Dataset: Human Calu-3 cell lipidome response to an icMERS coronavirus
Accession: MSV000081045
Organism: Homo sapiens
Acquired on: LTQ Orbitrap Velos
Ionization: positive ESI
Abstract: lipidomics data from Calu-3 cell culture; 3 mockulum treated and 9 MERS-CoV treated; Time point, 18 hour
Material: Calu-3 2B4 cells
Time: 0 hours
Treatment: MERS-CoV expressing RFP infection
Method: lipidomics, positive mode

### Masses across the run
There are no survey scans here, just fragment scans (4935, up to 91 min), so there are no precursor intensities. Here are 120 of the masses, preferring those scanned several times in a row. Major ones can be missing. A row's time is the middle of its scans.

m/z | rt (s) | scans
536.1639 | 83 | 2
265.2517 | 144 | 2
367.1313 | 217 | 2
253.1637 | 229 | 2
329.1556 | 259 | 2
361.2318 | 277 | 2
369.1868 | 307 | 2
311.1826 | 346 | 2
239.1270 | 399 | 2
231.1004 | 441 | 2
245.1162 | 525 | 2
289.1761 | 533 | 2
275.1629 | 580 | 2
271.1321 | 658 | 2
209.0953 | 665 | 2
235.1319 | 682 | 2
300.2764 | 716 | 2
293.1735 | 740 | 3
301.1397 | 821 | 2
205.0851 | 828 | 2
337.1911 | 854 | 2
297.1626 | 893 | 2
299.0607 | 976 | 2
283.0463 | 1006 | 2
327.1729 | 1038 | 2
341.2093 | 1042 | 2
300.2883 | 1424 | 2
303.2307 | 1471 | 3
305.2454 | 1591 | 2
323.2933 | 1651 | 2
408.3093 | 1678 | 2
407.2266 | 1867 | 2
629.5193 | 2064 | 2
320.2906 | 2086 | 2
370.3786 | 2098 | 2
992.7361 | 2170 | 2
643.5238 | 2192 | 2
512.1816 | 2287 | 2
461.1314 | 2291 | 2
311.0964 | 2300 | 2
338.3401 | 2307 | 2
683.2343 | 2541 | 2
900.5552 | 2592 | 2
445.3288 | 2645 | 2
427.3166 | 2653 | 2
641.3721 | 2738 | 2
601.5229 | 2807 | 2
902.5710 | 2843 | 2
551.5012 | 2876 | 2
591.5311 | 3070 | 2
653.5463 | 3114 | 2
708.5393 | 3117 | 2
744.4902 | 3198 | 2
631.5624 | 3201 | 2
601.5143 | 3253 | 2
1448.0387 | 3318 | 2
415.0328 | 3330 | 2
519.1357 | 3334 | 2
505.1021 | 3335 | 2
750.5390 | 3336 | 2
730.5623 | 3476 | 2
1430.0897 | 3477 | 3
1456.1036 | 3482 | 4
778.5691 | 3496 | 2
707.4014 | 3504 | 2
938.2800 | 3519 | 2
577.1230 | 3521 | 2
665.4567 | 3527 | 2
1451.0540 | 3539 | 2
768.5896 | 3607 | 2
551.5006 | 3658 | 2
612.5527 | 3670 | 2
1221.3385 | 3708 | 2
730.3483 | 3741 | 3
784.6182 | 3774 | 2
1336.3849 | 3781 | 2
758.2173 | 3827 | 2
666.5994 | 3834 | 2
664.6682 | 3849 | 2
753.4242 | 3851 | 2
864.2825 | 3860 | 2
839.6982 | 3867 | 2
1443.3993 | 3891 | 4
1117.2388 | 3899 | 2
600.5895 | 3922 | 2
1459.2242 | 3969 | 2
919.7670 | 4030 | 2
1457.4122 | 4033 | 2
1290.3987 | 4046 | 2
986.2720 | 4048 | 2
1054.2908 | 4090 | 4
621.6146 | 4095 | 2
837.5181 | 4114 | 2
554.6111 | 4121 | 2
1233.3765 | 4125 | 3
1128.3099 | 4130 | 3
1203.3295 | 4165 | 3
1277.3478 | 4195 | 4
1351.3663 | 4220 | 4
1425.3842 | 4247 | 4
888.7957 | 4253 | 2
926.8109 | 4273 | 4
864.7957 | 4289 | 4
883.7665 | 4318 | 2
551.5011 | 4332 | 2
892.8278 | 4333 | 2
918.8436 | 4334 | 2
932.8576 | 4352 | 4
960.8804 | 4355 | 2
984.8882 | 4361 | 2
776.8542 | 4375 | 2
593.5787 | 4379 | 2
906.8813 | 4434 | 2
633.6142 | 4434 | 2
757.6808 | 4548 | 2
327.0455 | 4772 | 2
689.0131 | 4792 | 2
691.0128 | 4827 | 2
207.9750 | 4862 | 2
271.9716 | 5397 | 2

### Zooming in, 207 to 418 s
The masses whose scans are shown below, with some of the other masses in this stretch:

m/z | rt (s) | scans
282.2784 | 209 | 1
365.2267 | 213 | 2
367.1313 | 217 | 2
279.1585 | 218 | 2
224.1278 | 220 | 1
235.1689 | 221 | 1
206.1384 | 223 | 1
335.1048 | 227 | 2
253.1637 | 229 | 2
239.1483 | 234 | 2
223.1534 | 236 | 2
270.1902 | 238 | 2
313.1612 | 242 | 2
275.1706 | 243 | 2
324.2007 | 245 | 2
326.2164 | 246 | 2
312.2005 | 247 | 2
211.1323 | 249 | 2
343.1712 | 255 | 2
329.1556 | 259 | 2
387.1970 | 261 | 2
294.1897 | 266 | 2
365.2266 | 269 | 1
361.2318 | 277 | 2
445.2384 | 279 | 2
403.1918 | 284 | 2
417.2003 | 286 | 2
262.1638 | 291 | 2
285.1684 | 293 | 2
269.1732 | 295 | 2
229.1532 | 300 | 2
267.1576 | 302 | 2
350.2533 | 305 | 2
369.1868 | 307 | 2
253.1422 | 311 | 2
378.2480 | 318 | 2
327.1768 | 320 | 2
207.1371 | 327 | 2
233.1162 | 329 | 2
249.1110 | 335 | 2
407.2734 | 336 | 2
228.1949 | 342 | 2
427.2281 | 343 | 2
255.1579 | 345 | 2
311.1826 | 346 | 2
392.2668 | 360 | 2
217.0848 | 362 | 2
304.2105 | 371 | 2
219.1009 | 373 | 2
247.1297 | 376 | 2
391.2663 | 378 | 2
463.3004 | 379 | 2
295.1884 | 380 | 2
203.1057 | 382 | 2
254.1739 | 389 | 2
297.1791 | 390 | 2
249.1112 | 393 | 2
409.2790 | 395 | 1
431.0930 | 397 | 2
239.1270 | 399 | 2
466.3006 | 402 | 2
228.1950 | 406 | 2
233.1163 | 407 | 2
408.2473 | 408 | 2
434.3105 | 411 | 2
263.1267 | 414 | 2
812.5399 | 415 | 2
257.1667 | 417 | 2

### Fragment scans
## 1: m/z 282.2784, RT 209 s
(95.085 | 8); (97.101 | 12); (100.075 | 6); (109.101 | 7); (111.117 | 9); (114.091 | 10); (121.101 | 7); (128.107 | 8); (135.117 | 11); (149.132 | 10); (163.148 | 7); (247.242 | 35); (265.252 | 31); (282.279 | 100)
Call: A weak lead: FA 18:1 amide, C18H35NO, [M+H]+.

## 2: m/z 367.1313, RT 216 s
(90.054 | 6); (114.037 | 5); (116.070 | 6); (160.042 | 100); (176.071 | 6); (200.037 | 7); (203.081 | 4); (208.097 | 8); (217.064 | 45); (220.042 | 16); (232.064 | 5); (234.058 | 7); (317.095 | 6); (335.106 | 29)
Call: [M+H]+ of C17H22N2O5S, probably COC(=O)C(NC(=O)Cc1ccccc1)C1NC(C(=O)O)C(C)(C)S1.
Ranked candidates for C17H22N2O5S [M+H]+:
- COC(=O)C(NC(=O)Cc1ccccc1)C1NC(C(=O)O)C(C)(C)S1 72%
- not listed 28%

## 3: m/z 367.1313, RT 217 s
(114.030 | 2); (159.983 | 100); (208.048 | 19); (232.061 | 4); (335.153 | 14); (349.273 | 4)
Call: Ion formula C17H23N2O5S+; adduct and structure open. A better scan would help confirm this.

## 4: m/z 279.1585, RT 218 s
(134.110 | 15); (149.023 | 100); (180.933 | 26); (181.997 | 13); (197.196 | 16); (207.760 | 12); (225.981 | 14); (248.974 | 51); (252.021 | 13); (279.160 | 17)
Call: Best ion formula, uncertain: C16H23O4+.

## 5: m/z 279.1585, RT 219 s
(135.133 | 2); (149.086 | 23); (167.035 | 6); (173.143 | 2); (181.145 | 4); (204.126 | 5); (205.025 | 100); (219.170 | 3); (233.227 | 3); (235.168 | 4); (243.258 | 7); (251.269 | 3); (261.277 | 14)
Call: Best ion formula, uncertain: C16H23O4+. A better scan would help confirm this. Much of the strong signal is not assigned to this ion.

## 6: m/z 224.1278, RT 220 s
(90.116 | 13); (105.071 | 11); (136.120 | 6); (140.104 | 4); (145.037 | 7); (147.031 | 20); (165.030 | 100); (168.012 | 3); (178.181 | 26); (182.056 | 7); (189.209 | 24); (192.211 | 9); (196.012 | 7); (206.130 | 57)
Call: Best ion formula, uncertain: C12H18NO3+. A better scan would help confirm this. Much of the strong signal is not assigned to this ion.

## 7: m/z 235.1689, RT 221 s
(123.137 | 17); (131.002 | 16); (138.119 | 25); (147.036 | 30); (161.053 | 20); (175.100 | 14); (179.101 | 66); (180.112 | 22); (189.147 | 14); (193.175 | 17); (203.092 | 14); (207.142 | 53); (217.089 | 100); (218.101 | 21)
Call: Best ion formula, uncertain: C15H23O2+. A better scan would help confirm this. Much of the strong signal is not assigned to this ion.

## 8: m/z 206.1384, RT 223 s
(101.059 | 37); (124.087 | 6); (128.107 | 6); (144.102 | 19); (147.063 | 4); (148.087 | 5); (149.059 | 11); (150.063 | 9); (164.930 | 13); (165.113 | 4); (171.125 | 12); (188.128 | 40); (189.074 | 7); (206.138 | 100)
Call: C9H20NO4+; most likely C9H19NO4 as [M+H]+. No structure assigned.
Ranked candidates for C9H19NO4 [M+H]+:
- 2-(hydroxymethyl)-6-propylpiperidine-3,4,5-triol, CCCC1NC(CO)C(O)C(O)C1O 15%
- Dexpanthenol, CC(C)(CO)C(O)C(=O)NCCCO 4%
- 2-propylazepane-3,4,5,6-tetrol, CCCC1NCC(O)C(O)C(O)C1O 4%
- not listed 77%

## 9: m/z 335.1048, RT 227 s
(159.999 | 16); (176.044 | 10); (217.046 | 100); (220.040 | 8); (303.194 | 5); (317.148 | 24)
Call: Ion formula C16H19N2O4S+; adduct and structure open. A better scan would help confirm this. Much of the strong signal is not assigned to this ion.

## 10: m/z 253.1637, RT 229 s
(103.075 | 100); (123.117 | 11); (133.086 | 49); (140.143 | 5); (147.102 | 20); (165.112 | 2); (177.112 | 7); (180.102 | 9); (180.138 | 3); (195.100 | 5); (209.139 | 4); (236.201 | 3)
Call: Tentatively 2,5,8,11,14-Pentaoxahexadecan-16-ol, COCCOCCOCCOCCOCCO (C11H24O6, [M+H]+). Class: Organooxygen compounds.
Ranked candidates for C11H24O6 [M+H]+:
- 2,5,8,11,14-Pentaoxahexadecan-16-ol, COCCOCCOCCOCCOCCO 61%
- not listed 39%

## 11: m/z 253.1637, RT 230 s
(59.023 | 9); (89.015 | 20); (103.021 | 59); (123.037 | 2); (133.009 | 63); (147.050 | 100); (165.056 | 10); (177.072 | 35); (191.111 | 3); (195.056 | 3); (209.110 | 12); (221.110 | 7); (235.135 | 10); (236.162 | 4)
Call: Ion formula C11H25O6+; adduct and structure open. A better scan would help confirm this. Much of the strong signal is not assigned to this ion.

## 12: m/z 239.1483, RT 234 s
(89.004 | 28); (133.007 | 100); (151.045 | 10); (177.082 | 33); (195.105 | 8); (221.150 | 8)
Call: Ion formula C10H23O6+; adduct and structure open. A better scan would help confirm this. Much of the strong signal is not assigned to this ion.

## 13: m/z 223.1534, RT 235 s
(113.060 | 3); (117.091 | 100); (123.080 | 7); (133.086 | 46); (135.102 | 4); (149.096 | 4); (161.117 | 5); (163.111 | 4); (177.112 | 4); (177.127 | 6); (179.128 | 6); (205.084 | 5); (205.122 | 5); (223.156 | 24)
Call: Tentatively 3,6,9,12-Tetraoxatetradecan-1-ol, CCOCCOCCOCCOCCO (C10H22O5, [M+H]+). Class: Organooxygen compounds.
Ranked candidates for C10H22O5 [M+H]+:
- 3,6,9,12-Tetraoxatetradecan-1-ol, CCOCCOCCOCCOCCO 68%
- not listed 32%

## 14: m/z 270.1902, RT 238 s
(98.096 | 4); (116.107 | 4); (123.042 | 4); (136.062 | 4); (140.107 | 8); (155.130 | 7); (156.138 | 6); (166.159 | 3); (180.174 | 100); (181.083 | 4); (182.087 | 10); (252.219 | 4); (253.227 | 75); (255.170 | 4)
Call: Fragments with one fitting formula: 156.138 C9H18NO+, 140.107 C8H14NO+.

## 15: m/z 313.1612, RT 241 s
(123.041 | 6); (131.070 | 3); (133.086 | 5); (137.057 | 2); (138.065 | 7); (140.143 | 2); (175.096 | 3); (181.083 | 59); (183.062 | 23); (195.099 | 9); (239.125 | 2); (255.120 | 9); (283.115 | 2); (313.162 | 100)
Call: C14H26NaO6+; most likely C14H26O6 as [M+Na]+. No structure assigned.

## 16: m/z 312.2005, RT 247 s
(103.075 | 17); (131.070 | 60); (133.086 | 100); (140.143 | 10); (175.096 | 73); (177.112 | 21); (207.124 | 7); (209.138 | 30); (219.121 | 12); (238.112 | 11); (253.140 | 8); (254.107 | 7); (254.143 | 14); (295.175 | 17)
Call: Tentatively COCCOCCOCCOCCOCCC(=O)OC (C13H26O7, [M+NH4]+).
Ranked candidates for C13H26O7 [M+NH4]+:
- COCCOCCOCCOCCOCCC(=O)OC 53%
- COCCOCCOCCOCCOCCOCC=O 5%
- not listed 42%

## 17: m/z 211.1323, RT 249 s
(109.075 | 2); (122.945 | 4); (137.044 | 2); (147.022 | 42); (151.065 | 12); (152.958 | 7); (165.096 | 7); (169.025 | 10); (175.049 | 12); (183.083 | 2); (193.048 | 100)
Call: Ion formula C12H19O3+; adduct and structure open. A better scan would help confirm this. Much of the strong signal is not assigned to this ion.

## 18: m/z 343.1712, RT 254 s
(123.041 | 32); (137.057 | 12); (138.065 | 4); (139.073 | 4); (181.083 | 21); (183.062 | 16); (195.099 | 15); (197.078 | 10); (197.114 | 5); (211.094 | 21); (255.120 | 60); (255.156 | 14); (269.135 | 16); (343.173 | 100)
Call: Candidate ion formulas, none certain: C15H28NaO7+, score 0.16.

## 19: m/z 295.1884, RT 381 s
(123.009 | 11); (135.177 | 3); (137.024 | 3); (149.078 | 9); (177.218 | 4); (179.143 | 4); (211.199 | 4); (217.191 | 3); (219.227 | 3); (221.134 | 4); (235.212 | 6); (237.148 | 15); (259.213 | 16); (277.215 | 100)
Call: Ion formula C17H27O4+; adduct and structure open. A better scan would help confirm this. Much of the strong signal is not assigned to this ion.

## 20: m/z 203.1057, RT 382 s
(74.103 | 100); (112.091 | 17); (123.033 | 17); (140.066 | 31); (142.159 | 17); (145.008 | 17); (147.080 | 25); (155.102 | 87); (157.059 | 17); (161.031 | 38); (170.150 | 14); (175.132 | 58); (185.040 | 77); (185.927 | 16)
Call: Best ion formula, uncertain: C13H15O2+. This ion alone may not settle the call. Much of the strong signal is not assigned to this ion.

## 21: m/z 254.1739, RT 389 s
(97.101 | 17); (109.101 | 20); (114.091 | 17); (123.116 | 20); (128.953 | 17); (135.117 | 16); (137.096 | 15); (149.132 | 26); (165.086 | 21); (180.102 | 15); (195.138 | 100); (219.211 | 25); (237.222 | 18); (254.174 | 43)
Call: C14H24NO3+; most likely C14H20O3 as [M+NH4]+. No structure assigned.

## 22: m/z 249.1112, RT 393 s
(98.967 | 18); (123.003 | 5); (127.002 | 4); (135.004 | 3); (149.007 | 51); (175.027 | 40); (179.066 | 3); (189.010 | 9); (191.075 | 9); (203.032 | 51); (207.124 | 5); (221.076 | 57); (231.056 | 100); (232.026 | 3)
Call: Ion formula C14H17O4+; adduct and structure open. A better scan would help confirm this. Much of the strong signal is not assigned to this ion.

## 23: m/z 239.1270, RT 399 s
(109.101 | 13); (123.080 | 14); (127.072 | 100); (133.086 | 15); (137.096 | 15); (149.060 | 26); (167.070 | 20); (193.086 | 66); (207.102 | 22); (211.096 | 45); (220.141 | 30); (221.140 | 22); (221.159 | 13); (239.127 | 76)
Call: C13H19O4+; most likely C13H18O4 as [M+H]+. No structure assigned.

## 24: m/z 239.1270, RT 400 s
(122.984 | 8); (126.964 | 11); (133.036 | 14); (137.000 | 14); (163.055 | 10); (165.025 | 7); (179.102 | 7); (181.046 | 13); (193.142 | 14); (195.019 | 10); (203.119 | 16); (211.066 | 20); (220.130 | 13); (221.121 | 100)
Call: Best ion formula, uncertain: C13H19O4+. A better scan would help confirm this. Much of the strong signal is not assigned to this ion.

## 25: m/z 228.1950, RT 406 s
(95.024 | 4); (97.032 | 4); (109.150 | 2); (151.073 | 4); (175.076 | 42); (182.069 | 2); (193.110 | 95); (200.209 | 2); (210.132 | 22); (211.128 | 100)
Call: Best ion formula, uncertain: C13H26NO2+. A better scan would help confirm this. Much of the strong signal is not assigned to this ion.

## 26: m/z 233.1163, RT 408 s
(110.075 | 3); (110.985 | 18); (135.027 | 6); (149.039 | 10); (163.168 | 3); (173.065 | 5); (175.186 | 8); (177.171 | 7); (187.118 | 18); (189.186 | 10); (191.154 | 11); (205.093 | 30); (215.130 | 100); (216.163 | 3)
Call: Ion formula C14H17O3+; adduct and structure open. A better scan would help confirm this. Much of the strong signal is not assigned to this ion.

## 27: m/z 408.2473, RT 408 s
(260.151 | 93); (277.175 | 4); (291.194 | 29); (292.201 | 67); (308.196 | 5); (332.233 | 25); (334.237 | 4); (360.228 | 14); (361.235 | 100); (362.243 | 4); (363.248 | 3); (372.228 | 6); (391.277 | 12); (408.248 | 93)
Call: Candidate ion formulas, none certain: C21H34N3O5+, score 0.90. Top candidate: [M+H]+ of C21H33N3O5.

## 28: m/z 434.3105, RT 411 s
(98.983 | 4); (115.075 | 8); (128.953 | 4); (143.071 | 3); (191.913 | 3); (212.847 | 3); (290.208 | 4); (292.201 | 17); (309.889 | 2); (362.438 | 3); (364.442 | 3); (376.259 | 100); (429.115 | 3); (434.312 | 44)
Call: Best ion formula, uncertain: C23H40N5O3+. A better scan would help confirm this.

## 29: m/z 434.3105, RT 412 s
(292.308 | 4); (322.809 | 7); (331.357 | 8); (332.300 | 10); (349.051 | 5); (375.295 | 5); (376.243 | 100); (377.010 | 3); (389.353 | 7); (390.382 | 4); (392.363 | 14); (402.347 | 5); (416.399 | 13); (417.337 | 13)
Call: Best ion formula, uncertain: C23H40N5O3+. A better scan would help confirm this. Much of the strong signal is not assigned to this ion.

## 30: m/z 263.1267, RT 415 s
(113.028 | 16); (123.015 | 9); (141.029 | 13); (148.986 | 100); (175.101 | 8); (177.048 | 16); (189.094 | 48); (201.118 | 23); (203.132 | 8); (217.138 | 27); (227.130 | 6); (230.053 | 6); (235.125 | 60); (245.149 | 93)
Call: Ion formula C15H19O4+; adduct and structure open. A better scan would help confirm this. Much of the strong signal is not assigned to this ion.

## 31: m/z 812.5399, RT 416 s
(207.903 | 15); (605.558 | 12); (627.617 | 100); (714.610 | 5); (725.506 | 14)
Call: Best ion formula, uncertain: C44H79NO10P+. A better scan would help confirm this. Much of the strong signal is not assigned to this ion.

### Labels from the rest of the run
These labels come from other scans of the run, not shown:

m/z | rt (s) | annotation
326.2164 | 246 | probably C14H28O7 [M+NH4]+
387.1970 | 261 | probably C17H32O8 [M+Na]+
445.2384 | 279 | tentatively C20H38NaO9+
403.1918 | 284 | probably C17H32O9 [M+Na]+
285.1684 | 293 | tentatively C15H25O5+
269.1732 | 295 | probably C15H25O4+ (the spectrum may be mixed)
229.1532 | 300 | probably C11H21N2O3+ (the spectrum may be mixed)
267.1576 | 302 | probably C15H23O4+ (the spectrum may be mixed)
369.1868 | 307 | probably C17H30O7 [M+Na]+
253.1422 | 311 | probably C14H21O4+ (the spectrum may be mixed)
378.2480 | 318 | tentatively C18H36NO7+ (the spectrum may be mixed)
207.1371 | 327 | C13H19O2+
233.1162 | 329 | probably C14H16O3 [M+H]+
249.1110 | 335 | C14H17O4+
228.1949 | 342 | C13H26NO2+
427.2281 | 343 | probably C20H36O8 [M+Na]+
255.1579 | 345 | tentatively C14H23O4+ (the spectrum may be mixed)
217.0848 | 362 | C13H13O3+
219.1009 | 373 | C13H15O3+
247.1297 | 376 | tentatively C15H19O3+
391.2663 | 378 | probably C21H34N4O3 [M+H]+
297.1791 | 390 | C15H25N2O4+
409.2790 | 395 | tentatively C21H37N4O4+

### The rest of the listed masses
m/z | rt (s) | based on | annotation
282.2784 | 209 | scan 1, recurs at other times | tentatively FA 18:1 amide, C18H35NO [M+H]+, usually a lab contaminant (perhaps background, or a peak's tail)
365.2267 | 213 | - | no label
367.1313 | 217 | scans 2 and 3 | likely COC(=O)C(NC(=O)Cc1ccccc1)C1NC(C(=O)O)C(C)(C)S1, C17H22N2O5S [M+H]+
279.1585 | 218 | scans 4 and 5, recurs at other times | tentatively C16H23O4+ (perhaps background, or a peak's tail)
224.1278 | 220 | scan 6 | tentatively C12H18NO3+ (the spectrum may be mixed)
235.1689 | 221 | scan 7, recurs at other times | tentatively C15H23O2+ (the spectrum may be mixed) (perhaps background, or a peak's tail)
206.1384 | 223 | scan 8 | probably C9H19NO4 [M+H]+
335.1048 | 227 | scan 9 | probably C16H19N2O4S+ (the spectrum may be mixed)
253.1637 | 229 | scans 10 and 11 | tentatively 2,5,8,11,14-Pentaoxahexadecan-16-ol, C11H24O6 [M+H]+, usually a lab contaminant
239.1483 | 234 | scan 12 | probably C10H23O6+ (the spectrum may be mixed)
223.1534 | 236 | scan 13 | tentatively 3,6,9,12-Tetraoxatetradecan-1-ol, C10H22O5 [M+H]+, usually a lab contaminant
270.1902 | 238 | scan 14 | no label
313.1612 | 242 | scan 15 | probably C14H26O6 [M+Na]+
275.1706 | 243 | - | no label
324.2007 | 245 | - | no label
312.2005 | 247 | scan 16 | tentatively COCCOCCOCCOCCOCCC(=O)OC, C13H26O7 [M+NH4]+, usually a lab contaminant
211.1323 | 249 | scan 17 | probably C12H19O3+ (the spectrum may be mixed)
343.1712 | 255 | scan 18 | no label
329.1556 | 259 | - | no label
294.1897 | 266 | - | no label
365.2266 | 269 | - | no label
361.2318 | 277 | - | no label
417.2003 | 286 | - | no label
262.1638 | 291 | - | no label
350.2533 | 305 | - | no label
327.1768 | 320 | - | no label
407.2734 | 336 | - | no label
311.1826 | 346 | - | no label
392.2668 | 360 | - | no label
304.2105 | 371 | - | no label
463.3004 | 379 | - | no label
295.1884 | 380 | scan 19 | probably C17H27O4+ (the spectrum may be mixed)
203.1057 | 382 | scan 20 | tentatively C13H15O2+ (the spectrum may be mixed)
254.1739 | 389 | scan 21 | probably C14H20O3 [M+NH4]+
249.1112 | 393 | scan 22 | probably C14H17O4+ (the spectrum may be mixed)
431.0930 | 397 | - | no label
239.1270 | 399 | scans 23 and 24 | probably C13H18O4 [M+H]+
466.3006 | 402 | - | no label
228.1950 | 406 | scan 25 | tentatively C13H26NO2+ (the spectrum may be mixed)
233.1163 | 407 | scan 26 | probably C14H17O3+ (the spectrum may be mixed)
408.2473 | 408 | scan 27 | no label
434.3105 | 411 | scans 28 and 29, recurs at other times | tentatively C23H40N5O3+ (perhaps background, or a peak's tail)
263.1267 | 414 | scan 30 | probably C15H19O4+ (the spectrum may be mixed)
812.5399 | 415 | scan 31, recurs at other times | tentatively C44H79NO10P+ (the spectrum may be mixed) (perhaps background, or a peak's tail)
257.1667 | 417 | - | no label